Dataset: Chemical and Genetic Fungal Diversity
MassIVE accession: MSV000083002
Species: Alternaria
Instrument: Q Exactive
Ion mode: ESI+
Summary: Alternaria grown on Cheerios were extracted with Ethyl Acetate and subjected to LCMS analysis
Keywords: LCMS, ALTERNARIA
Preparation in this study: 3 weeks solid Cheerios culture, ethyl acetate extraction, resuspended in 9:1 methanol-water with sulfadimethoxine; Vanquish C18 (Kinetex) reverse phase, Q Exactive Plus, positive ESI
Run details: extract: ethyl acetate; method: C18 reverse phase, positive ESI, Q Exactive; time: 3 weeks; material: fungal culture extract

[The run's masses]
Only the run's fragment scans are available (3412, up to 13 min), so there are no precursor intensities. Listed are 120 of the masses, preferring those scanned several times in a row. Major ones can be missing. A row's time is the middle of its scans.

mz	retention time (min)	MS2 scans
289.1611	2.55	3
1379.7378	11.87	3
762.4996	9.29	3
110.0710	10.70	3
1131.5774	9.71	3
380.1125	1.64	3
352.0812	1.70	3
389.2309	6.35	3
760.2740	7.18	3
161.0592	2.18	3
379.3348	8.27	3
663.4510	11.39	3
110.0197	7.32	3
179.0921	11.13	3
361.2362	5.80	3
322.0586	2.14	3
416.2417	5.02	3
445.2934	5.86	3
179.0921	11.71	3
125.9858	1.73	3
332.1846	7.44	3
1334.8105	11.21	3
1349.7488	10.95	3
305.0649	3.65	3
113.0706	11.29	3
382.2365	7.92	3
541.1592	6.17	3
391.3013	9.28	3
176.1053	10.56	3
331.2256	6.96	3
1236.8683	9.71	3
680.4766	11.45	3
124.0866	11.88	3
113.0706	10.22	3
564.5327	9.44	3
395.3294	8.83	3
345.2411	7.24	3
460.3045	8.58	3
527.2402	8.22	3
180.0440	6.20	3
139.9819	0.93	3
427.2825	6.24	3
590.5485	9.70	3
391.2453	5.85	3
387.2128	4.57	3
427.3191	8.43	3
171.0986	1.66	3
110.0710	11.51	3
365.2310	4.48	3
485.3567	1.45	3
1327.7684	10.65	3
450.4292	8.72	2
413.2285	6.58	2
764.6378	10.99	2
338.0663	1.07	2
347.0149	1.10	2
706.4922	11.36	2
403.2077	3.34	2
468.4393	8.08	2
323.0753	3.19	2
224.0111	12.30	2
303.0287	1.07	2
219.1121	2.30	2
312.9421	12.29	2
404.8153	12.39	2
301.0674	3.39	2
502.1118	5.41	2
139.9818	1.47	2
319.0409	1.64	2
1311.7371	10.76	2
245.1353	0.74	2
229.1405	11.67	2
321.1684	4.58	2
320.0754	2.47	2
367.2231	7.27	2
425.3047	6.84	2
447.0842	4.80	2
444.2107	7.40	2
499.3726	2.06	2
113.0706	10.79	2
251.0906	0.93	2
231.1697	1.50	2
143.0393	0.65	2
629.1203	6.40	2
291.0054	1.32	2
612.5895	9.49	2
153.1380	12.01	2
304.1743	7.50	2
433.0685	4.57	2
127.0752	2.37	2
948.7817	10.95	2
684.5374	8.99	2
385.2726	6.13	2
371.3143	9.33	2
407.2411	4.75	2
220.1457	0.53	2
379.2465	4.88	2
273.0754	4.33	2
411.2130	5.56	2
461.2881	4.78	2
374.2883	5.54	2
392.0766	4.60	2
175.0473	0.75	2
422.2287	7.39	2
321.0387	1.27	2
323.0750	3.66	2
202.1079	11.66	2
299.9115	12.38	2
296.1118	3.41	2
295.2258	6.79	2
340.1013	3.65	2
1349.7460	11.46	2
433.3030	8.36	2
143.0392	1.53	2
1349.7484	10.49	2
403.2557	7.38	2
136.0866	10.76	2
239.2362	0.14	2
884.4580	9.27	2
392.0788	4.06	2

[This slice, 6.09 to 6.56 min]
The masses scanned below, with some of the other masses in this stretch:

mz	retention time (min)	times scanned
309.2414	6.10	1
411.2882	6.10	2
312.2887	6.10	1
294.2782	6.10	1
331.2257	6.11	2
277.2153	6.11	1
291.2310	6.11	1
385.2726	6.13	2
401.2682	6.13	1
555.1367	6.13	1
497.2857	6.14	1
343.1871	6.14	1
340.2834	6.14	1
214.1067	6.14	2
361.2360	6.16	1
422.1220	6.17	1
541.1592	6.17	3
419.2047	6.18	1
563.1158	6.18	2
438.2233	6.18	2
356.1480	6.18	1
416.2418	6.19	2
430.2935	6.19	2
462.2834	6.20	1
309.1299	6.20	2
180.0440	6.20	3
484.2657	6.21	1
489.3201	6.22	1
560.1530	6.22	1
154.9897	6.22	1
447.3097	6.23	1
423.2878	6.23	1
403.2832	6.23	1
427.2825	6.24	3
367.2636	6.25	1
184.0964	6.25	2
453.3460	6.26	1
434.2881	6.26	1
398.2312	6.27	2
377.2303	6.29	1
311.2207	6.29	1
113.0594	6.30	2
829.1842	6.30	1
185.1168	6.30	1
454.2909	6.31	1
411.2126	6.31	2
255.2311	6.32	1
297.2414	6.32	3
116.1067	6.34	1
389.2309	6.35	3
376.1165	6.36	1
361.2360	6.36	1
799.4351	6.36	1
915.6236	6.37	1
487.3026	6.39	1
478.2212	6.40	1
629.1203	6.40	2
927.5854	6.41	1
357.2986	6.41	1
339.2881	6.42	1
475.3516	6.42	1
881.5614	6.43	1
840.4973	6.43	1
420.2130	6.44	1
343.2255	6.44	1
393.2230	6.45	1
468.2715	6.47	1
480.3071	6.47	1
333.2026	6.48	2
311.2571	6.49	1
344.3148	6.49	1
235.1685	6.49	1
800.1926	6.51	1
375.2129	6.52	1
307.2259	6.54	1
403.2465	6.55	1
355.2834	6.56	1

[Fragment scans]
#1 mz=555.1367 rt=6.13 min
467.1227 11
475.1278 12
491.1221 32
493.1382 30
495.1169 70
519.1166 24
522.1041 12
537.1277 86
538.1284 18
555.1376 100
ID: Precursor loses H2O to 537.1277, 2 H2O to 519.1166, C2H4O2 to 495.1169, CH2O2 + H2O to 491.1221.

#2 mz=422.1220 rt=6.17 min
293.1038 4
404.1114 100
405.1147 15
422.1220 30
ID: Formula only (level 4): ion C23H20NO7+; adduct uncertain.
Peak assignments: 422.1220 C23H20NO7+ (precursor); 404.1114 C23H18NO6+

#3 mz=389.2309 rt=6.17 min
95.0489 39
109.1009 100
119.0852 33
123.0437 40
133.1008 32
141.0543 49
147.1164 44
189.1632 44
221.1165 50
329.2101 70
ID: Likely formula C23H32O5 ([M+H]+, ion C23H33O5+). (p = 0.88). Class: Prenol lipids.
Ranked candidates for C23H32O5 [M+H]+: Tricycloalternarene b, CC(=O)OCC(C)=CCCC(C)C1=CCC2(C)OC3=C(CC12)C(=O)C(O)CC3 (11%); CC(=O)OC(C)(C)C=CCC(C)C1=CCC2(C)OC3=C(CC12)C(=O)C(O)CC3 (in silico) (4%); CC(=O)OCC(C)=CCCC(C)C1=CCC2(C)OC3=C(CC12)C(=O)CCC3O (in silico) (4%); other (81%)
Peak assignments: 329.2101 C21H29O3+; 221.1165 C13H17O3+; 189.1632 C14H21+; 147.1164 C11H15+; 141.0543 C7H9O3+; 133.1008 C10H13+; 123.0437 C7H7O2+; 119.0852 C9H11+; 109.1009 C8H13+; 95.0489 C6H7O+

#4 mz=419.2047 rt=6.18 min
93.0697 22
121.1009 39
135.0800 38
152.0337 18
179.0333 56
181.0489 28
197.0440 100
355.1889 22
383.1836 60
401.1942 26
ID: Likely formula C23H30O7 ([M+H]+, ion C23H31O7+). (p = 0.79).
Peak assignments: 401.1942 C23H29O6+; 383.1836 C23H27O5+; 355.1889 C22H27O4+; 197.0440 C9H9O5+; 181.0489 C9H9O4+; 179.0333 C9H7O4+; 135.0800 C9H11O+; 121.1009 C9H13+; 93.0697 C7H9+

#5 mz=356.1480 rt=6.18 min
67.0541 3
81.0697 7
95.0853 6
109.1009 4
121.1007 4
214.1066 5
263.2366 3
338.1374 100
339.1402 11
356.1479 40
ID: Likely formula C20H21NO5 ([M+H]+, ion C20H22NO5+). (p = 0.86).
Ranked candidates for C20H21NO5 [M+H]+: COc1ccc(C(O)c2nccc3cc(OC)c(OC)cc23)cc1OC (10%); C=CCN1CCC23c4c5ccc(OC)c4OC2C(=O)C=CC3(O)C1C5O (9%); O=C1c2ccc(O)c3c2C24CCN(CC5CC5)C1C2(O)CCC(=O)C4O3 (4%); other (77%)
Peak assignments: 356.1479 C20H22NO5+ (precursor); 338.1374 C20H20NO4+; 214.1066 C10H16NO4+; 109.1009 C8H13+; 95.0853 C7H11+; 81.0697 C6H9+

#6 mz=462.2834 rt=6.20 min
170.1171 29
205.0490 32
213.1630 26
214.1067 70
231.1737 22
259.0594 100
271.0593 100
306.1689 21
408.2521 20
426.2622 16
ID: Tentative composition C26H40NO6+. (p = 0.86).
Ranked candidates: Bufotalin, CC(=O)OC1CC2(O)C3CCC4CC(O)CCC4(C)C3CCC2(C)C1c1ccc(=O)oc1 as [M+NH4]+ (10%); CC12CCC3C(CCC4(O)CC(O)CCC34C=NCCCO)C1(O)CCC2C1=CC(=O)OC1 as [M+H]+ (6%); other (84%)
Peak assignments: 426.2622 C26H36NO4+; 408.2521 C26H34NO3+; 306.1689 C17H24NO4+; 231.1737 C16H23O+; 214.1067 C10H16NO4+; 213.1630 C16H21+; 205.0490 C11H9O4+; 170.1171 C9H16NO2+

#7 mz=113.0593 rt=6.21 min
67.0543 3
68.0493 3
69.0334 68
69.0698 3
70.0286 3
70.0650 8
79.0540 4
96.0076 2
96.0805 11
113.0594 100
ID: Low-mass fragments fit 79.0540 C6H7+, 69.0334 C4H5O+.

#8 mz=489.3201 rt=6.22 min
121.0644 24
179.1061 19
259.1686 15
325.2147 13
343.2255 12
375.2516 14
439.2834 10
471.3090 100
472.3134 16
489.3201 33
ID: Tentative composition C29H45O6+. A better scan would help confirm this. (p = 0.89).
Peak assignments: 489.3201 C29H45O6+ (precursor); 471.3090 C29H43O5+; 439.2834 C28H39O4+; 375.2516 C23H35O4+; 343.2255 C22H31O3+; 325.2147 C22H29O2+; 259.1686 C17H23O2+; 179.1061 C11H15O2+; 121.0644 C8H9O+

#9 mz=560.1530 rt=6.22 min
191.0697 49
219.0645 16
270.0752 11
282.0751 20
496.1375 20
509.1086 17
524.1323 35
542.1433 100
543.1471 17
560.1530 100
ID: [M+H]+ of C30H25NO10; a weak lead is COc1cc(O)c2c(c1)C1=CC3=Nc4cc(C)c(-c5cc(OC)cc(O)c5C(=O)O)cc4OC3(O)CC1(C)OC2=O or something close to it. (p = 0.52). Class: Benzoxazines.
Ranked candidates for C30H25NO10 [M+H]+: COc1cc(O)c2c(c1)C1=CC3=Nc4cc(C)c(-c5cc(OC)cc(O)c5C(=O)O)cc4OC3(O)CC1(C)OC2=O (41%); other (59%)
Peak assignments: 560.1530 C30H26NO10+ (precursor); 542.1433 C30H24NO9+; 524.1323 C30H22NO8+; 509.1086 C29H19NO8+•; 496.1375 C29H22NO7+; 282.0751 C16H12NO4+; 270.0752 C15H12NO4+; 219.0645 C12H11O4+; 191.0697 C11H11O3+

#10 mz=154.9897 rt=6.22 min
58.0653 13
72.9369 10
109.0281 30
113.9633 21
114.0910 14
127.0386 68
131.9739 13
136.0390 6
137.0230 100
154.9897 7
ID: Likely iron adduct ion: FeC4H7N2O+. A better scan would help confirm this. (p = 0.91)

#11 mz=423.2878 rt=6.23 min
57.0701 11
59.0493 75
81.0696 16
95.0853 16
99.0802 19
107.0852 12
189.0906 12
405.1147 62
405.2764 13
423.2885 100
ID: Tentative composition C28H39O3+. (p = 0.78).
Peak assignments: 423.2885 C28H39O3+ (precursor); 405.2764 C28H37O2+; 189.0906 C12H13O2+; 107.0852 C8H11+; 99.0802 C6H11O+; 95.0853 C7H11+; 81.0696 C6H9+; 59.0493 C3H7O+; 57.0701 C4H9+

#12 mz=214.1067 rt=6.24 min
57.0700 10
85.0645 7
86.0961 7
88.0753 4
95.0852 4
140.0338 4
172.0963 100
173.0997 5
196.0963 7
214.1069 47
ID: Ion formula C10H16NO4+; adduct and structure open. (p = 1.00).
Peak assignments: 214.1069 C10H16NO4+ (precursor); 196.0963 C10H14NO3+; 172.0963 C8H14NO3+; 140.0338 C6H6NO3+; 86.0961 C5H12N+; 85.0645 C5H9O+; 57.0700 C4H9+

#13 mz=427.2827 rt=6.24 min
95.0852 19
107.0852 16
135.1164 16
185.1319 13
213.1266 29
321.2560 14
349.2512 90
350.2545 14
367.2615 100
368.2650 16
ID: Ion formula C27H39O4+; adduct and structure open. (p = 0.99).
Peak assignments: 367.2615 C25H35O2+; 349.2512 C25H33O+; 321.2560 C24H33+; 213.1266 C15H17O+; 185.1319 C14H17+; 135.1164 C10H15+; 107.0852 C8H11+; 95.0852 C7H11+

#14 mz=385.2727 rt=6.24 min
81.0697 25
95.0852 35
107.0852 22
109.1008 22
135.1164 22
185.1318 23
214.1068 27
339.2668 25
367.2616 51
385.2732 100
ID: Ion formula C25H37O3+; adduct and structure open. (p = 1.00).
Peak assignments: 385.2732 C25H37O3+ (precursor); 367.2616 C25H35O2+; 339.2668 C24H35O+; 185.1318 C14H17+; 135.1164 C10H15+; 109.1008 C8H13+; 107.0852 C8H11+; 95.0852 C7H11+; 81.0697 C6H9+

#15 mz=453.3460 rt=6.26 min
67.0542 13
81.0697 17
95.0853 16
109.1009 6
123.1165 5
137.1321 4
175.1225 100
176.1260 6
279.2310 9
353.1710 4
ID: Tentative composition C29H45N2O2+. (p = 0.82).
Peak assignments: 279.2310 C18H31O2+; 175.1225 C11H15N2+; 137.1321 C10H17+; 123.1165 C9H15+; 109.1009 C8H13+; 95.0853 C7H11+; 81.0697 C6H9+; 67.0542 C5H7+

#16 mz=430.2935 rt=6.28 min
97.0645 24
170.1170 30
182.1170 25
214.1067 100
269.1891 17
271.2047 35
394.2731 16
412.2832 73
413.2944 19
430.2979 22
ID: C26H39NO4, [M+H]+: CCC(C)c1c(O)c(C(=O)C2C3C(C)CC(C)CC3C=CC2C2(C)OC2C)c(O)n1C or an isomer (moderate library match).
Peak assignments: 430.2979 C26H40NO4+ (precursor); 412.2832 C26H38NO3+; 394.2731 C26H36NO2+; 214.1067 C10H16NO4+; 182.1170 C10H16NO2+; 170.1170 C9H16NO2+; 97.0645 C6H9O+

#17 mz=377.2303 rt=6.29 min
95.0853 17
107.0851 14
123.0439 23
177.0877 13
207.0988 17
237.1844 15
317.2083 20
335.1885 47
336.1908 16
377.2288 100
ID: Tentative composition C20H34NaO5+. A better scan would help confirm this. (p = 0.63).
Peak assignments: 377.2288 C20H34NaO5+ (precursor); 317.2083 C18H30NaO3+; 237.1844 C15H25O2+; 207.0988 C10H16NaO3+; 177.0877 C9H14NaO2+; 123.0439 C7H7O2+; 107.0851 C8H11+; 95.0853 C7H11+

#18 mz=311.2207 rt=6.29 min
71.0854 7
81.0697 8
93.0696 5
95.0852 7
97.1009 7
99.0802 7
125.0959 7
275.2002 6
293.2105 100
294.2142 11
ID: Likely formula C18H30O4 ([M+H]+, ion C18H31O4+). (p = 0.72).
Peak assignments: 293.2105 C18H29O3+; 275.2002 C18H27O2+; 125.0959 C8H13O+; 99.0802 C6H11O+; 97.1009 C7H13+; 95.0852 C7H11+; 93.0696 C7H9+; 81.0697 C6H9+; 71.0854 C5H11+

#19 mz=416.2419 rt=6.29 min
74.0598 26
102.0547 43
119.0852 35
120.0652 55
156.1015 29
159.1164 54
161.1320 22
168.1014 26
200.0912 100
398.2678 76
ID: Likely formula C24H33NO5 ([M+H]+, ion C24H34NO5+). (p = 0.92).
Peak assignments: 200.0912 C9H14NO4+; 168.1014 C9H14NO2+; 161.1320 C12H17+; 159.1164 C12H15+; 156.1015 C8H14NO2+; 120.0652 C4H10NO3+; 119.0852 C9H11+; 102.0547 C4H8NO2+; 74.0598 C3H8NO+

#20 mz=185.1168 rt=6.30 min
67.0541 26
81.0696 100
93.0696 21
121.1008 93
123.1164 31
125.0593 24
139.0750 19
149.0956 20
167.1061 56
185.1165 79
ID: Likely formula C10H16O3 ([M+H]+, ion C10H17O3+). (p = 0.93).
Peak assignments: 185.1165 C10H17O3+ (precursor); 167.1061 C10H15O2+; 149.0956 C10H13O+; 139.0750 C8H11O2+; 125.0593 C7H9O2+; 123.1164 C9H15+; 121.1008 C9H13+; 93.0696 C7H9+; 81.0696 C6H9+; 67.0541 C5H7+

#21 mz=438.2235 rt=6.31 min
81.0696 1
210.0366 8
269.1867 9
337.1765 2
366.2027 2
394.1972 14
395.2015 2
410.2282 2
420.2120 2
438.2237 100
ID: Comes out with scan 19, and together they fit one molecule, C24H33NO5, as [M+H]+ there and [M+Na]+ here. So this ion is probably C24H33NNaO5+.
Peak assignments: 438.2237 C24H33NNaO5+ (precursor); 420.2120 C24H31NNaO4+; 410.2282 C23H33NNaO4+; 394.1972 C22H29NNaO4+; 366.2027 C21H29NNaO3+; 337.1765 C20H26NaO3+; 269.1867 C17H26NaO+; 210.0366 C7H9NNaO5+; 81.0696 C6H9+

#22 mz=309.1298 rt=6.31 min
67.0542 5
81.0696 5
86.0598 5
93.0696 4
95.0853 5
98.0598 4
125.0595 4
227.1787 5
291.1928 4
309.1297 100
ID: Likely formula C14H22O6 ([M+Na]+, ion C14H22NaO6+). (p = 0.75).
Peak assignments: 309.1297 C14H22NaO6+ (precursor); 125.0595 C7H9O2+; 95.0853 C7H11+; 93.0696 C7H9+; 81.0696 C6H9+; 67.0542 C5H7+

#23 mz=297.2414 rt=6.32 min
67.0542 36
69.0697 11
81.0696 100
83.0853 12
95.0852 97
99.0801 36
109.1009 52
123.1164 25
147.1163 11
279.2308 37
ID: Ion formula C18H33O3+; adduct and structure open. (p = 1.00).
Peak assignments: 279.2308 C18H31O2+; 147.1163 C11H15+; 123.1164 C9H15+; 109.1009 C8H13+; 99.0801 C6H11O+; 95.0852 C7H11+; 83.0853 C6H11+; 81.0696 C6H9+; 69.0697 C5H9+; 67.0542 C5H7+

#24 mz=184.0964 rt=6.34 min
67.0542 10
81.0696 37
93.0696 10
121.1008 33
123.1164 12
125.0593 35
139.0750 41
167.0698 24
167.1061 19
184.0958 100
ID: Likely formula C9H13NO3 ([M+H]+, ion C9H14NO3+). (p = 0.92).
Ranked candidates for C9H13NO3 [M+H]+: 3-Aipta, CC(=O)C1=C(O)C(C(C)C)NC1=O (20%); other (80%)
Peak assignments: 184.0958 C9H14NO3+ (precursor); 167.0698 C9H11O3+; 139.0750 C8H11O2+; 125.0593 C7H9O2+; 93.0696 C7H9+; 81.0696 C6H9+; 67.0542 C5H7+

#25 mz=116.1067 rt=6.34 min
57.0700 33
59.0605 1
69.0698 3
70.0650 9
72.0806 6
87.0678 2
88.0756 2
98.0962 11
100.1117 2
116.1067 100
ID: Ion formula C6H14NO+; adduct and structure open. (p = 1.00).
Peak assignments: 116.1067 C6H14NO+ (precursor); 98.0962 C6H12N+; 88.0756 C4H10NO+; 72.0806 C4H10N+; 70.0650 C4H8N+; 69.0698 C5H9+; 57.0700 C4H9+

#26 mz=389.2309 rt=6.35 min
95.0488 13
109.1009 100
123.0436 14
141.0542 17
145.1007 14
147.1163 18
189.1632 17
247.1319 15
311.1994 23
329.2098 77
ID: Ion formula C23H33O5+; adduct and structure open. (p = 1.00).
Peak assignments: 329.2098 C21H29O3+; 311.1994 C21H27O2+; 247.1319 C15H19O3+; 189.1632 C14H21+; 147.1163 C11H15+; 145.1007 C11H13+; 141.0542 C7H9O3+; 123.0436 C7H7O2+; 109.1009 C8H13+; 95.0488 C6H7O+

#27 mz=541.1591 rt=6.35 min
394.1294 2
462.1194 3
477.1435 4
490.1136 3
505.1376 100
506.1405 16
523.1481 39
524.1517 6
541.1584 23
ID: Tentative composition C30H25N2O8+. (p = 0.69).
Peak assignments: 541.1584 C30H25N2O8+ (precursor); 523.1481 C30H23N2O7+; 505.1376 C30H21N2O6+; 477.1435 C29H21N2O5+

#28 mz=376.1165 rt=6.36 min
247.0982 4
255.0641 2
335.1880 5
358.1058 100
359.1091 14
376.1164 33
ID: Precursor ion composition C22H18NO5+; no structure assigned.
Peak assignments: 376.1164 C22H18NO5+ (precursor); 358.1058 C22H16NO4+

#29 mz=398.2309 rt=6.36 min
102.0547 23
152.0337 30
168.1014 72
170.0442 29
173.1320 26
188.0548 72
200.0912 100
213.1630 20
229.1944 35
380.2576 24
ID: Tentative composition C24H32NO4+. (p = 0.70).
Ranked candidates for C24H31NO4 [M+H]+: CC=CC=CC1C=CC2CC(C)C=CC2C1(C)C(O)=C1C(=O)NC(C(C)O)C1=O (in silico) (12%); Altercrasin E, CC=CC1C=C2C=CC3CC(C)CCC3C2(C)C(=O)C12C(=O)NC(C(C)O)C2=O (4%); other (84%)
Peak assignments: 229.1944 C17H25+; 213.1630 C16H21+; 200.0912 C9H14NO4+; 173.1320 C13H17+; 170.0442 C7H8NO4+; 168.1014 C9H14NO2+; 152.0337 C7H6NO3+; 102.0547 C4H8NO2+

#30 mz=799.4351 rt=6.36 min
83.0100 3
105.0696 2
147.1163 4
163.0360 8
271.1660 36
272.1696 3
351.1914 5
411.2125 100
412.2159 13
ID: Comes out with scan 3, and the two masses fit one molecule, C23H32O5, as [M+H]+ there and [2M+Na]+ here. So this ion is probably C46H64NaO10+.
Peak assignments: 411.2125 C23H32NaO5+; 351.1914 C21H28NaO3+; 271.1660 C16H24NaO2+; 163.0360 C7H8NaO3+; 147.1163 C11H15+

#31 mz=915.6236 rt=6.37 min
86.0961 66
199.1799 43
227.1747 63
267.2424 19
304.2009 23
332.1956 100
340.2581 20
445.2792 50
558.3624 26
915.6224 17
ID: Likely formula C48H82N8O9 ([M+H]+, ion C48H83N8O9+). (p = 0.75).
Peak assignments: 915.6224 C48H83N8O9+ (precursor); 340.2581 C18H34N3O3+; 332.1956 C18H26N3O3+; 304.2009 C17H26N3O2+; 267.2424 C16H31N2O+; 227.1747 C12H23N2O2+; 199.1799 C11H23N2O+; 86.0961 C5H12N+

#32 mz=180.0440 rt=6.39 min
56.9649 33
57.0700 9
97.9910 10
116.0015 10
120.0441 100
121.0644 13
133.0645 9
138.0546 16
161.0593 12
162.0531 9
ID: Low-mass fragments fit 57.0700 C4H9+.

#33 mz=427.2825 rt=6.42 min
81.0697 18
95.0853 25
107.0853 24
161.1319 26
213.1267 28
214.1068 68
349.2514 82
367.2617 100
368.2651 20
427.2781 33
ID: Ion formula C27H39O4+; adduct and structure open. (p = 0.99).
Peak assignments: 427.2781 C27H39O4+ (precursor); 367.2617 C25H35O2+; 349.2514 C25H33O+; 213.1267 C15H17O+; 161.1319 C12H17+; 107.0853 C8H11+; 95.0853 C7H11+; 81.0697 C6H9+

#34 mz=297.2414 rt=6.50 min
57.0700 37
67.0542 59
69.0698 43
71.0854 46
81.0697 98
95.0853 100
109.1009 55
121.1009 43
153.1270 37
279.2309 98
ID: Ion formula C18H33O3+; adduct and structure open. (p = 1.00).
Peak assignments: 279.2309 C18H31O2+; 153.1270 C10H17O+; 121.1009 C9H13+; 109.1009 C8H13+; 95.0853 C7H11+; 81.0697 C6H9+; 71.0854 C5H11+; 69.0698 C5H9+; 67.0542 C5H7+; 57.0700 C4H9+

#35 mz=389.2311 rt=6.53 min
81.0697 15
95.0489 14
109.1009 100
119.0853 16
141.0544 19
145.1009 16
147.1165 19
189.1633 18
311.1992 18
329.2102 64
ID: Likely formula C23H32O5 ([M+H]+, ion C23H33O5+). (p = 0.89). Class: Prenol lipids.
Ranked candidates for C23H32O5 [M+H]+: Tricycloalternarene b, CC(=O)OCC(C)=CCCC(C)C1=CCC2(C)OC3=C(CC12)C(=O)C(O)CC3 (11%); CC(=O)OC(C)(C)C=CCC(C)C1=CCC2(C)OC3=C(CC12)C(=O)C(O)CC3 (in silico) (4%); CC(=O)OCC(C)=CCCC(C)C1=CCC2(C)OC3=C(CC12)C(=O)CCC3O (in silico) (4%); other (81%)
Peak assignments: 329.2102 C21H29O3+; 311.1992 C21H27O2+; 189.1633 C14H21+; 147.1165 C11H15+; 145.1009 C11H13+; 141.0544 C7H9O3+; 119.0853 C9H11+; 109.1009 C8H13+; 95.0489 C6H7O+; 81.0697 C6H9+

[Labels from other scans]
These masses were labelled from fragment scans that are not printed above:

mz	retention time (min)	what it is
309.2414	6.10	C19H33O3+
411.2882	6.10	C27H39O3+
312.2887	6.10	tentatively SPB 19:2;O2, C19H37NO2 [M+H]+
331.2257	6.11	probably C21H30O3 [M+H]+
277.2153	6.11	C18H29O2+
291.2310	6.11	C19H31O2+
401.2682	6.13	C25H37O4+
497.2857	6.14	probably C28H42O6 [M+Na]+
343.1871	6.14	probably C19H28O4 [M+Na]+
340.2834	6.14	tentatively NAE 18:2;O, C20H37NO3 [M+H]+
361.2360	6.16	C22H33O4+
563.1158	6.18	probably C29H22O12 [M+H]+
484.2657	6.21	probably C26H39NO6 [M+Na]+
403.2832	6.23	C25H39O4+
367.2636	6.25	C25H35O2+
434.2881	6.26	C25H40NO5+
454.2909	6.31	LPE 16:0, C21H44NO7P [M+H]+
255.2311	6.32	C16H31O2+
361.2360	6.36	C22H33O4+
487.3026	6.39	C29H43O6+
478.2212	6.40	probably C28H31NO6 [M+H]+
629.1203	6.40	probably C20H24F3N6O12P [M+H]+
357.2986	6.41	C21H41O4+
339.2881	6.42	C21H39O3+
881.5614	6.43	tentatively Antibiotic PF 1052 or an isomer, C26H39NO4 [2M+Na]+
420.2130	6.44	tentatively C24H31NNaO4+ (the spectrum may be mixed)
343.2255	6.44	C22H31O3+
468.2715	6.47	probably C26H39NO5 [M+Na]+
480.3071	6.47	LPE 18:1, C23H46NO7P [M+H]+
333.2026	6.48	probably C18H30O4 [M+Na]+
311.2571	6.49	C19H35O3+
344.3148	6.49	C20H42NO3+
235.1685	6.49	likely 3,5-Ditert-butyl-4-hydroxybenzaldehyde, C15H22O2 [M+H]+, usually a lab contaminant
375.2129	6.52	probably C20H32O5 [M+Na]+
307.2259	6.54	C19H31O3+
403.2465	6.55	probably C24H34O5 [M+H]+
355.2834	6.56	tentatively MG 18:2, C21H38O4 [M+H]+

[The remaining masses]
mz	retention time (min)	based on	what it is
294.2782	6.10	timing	probably [M+H-H2O]+ of the molecule that gives 312.2887 (tentatively SPB 19:2;O2)
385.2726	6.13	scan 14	C25H37O3+
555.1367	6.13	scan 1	unknown
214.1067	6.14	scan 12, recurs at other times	C10H16NO4+ (perhaps background, or a peak's tail)
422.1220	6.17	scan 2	C23H20NO7+
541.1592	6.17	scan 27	tentatively C30H25N2O8+
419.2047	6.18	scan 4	probably C23H30O7 [M+H]+
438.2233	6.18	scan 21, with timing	probably [M+Na]+ of the molecule that gives 416.2418 (C24H33NO5)
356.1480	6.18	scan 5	probably C20H21NO5 [M+H]+
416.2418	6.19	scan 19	probably C24H33NO5 [M+H]+
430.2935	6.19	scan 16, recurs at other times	tentatively CCC(C)c1c(O)c(C(=O)C2C3C(C)CC(C)CC3C=CC2C2(C)OC2C)c(O)n1C or an isomer, C26H39NO4 [M+H]+ (perhaps background, or a peak's tail)
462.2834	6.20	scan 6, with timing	probably [M+H]+ of the molecule that gives 484.2657 (C26H39NO6)
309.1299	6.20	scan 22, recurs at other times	probably C14H22O6 [M+Na]+ (perhaps background, or a peak's tail)
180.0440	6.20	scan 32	unknown
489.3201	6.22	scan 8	tentatively C29H45O6+
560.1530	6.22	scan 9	tentatively COc1cc(O)c2c(c1)C1=CC3=Nc4cc(C)c(-c5cc(OC)cc(O)c5C(=O)O)cc4OC3(O)CC1(C)OC2=O or an isomer, C30H25NO10 [M+H]+
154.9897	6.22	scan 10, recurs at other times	probably an iron adduct ion (perhaps background, or a peak's tail)
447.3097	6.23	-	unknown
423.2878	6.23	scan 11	tentatively C28H39O3+
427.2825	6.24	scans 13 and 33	C27H39O4+
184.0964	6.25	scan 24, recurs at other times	probably C9H13NO3 [M+H]+ (perhaps background, or a peak's tail)
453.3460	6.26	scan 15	tentatively C29H45N2O2+
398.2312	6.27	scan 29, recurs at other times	tentatively C24H32NO4+ (perhaps background, or a peak's tail)
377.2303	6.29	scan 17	tentatively C20H34NaO5+
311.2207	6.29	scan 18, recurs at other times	probably C18H30O4 [M+H]+ (perhaps background, or a peak's tail)
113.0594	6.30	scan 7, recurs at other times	unknown (perhaps background, or a peak's tail)
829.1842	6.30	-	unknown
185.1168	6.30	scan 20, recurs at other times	probably C10H16O3 [M+H]+ (perhaps background, or a peak's tail)
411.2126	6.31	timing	probably [M+Na]+ of the molecule that gives 389.2309 (C23H32O5)
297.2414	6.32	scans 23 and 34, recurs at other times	C18H33O3+ (perhaps background, or a peak's tail)
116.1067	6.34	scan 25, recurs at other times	C6H14NO+ (perhaps background, or a peak's tail)
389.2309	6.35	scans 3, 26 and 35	probably C23H32O5 [M+H]+
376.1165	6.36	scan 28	C22H18NO5+
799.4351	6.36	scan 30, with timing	probably [2M+Na]+ of the molecule that gives 389.2309 (C23H32O5)
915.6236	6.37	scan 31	probably C48H82N8O9 [M+H]+
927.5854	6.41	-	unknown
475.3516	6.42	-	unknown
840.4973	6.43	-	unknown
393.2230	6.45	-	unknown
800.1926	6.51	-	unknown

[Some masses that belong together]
- At 6.10 min, 2 masses probably come from one molecule, tentatively SPB 19:2;O2 (C19H37NO2): 312.2887 [M+H]+ and 294.2782 [M+H-H2O]+.
- At 6.19 min, 2 masses probably come from one molecule, C24H33NO5: 416.2418 [M+H]+ and 438.2233 [M+Na]+.
- At 6.21 min, 2 masses probably come from one molecule, C26H39NO6: 484.2657 [M+Na]+ and 462.2834 [M+H]+.
- At 6.35 min, 3 masses probably come from one molecule, C23H32O5: 389.2309 [M+H]+, 411.2126 [M+Na]+ and 799.4351 [2M+Na]+.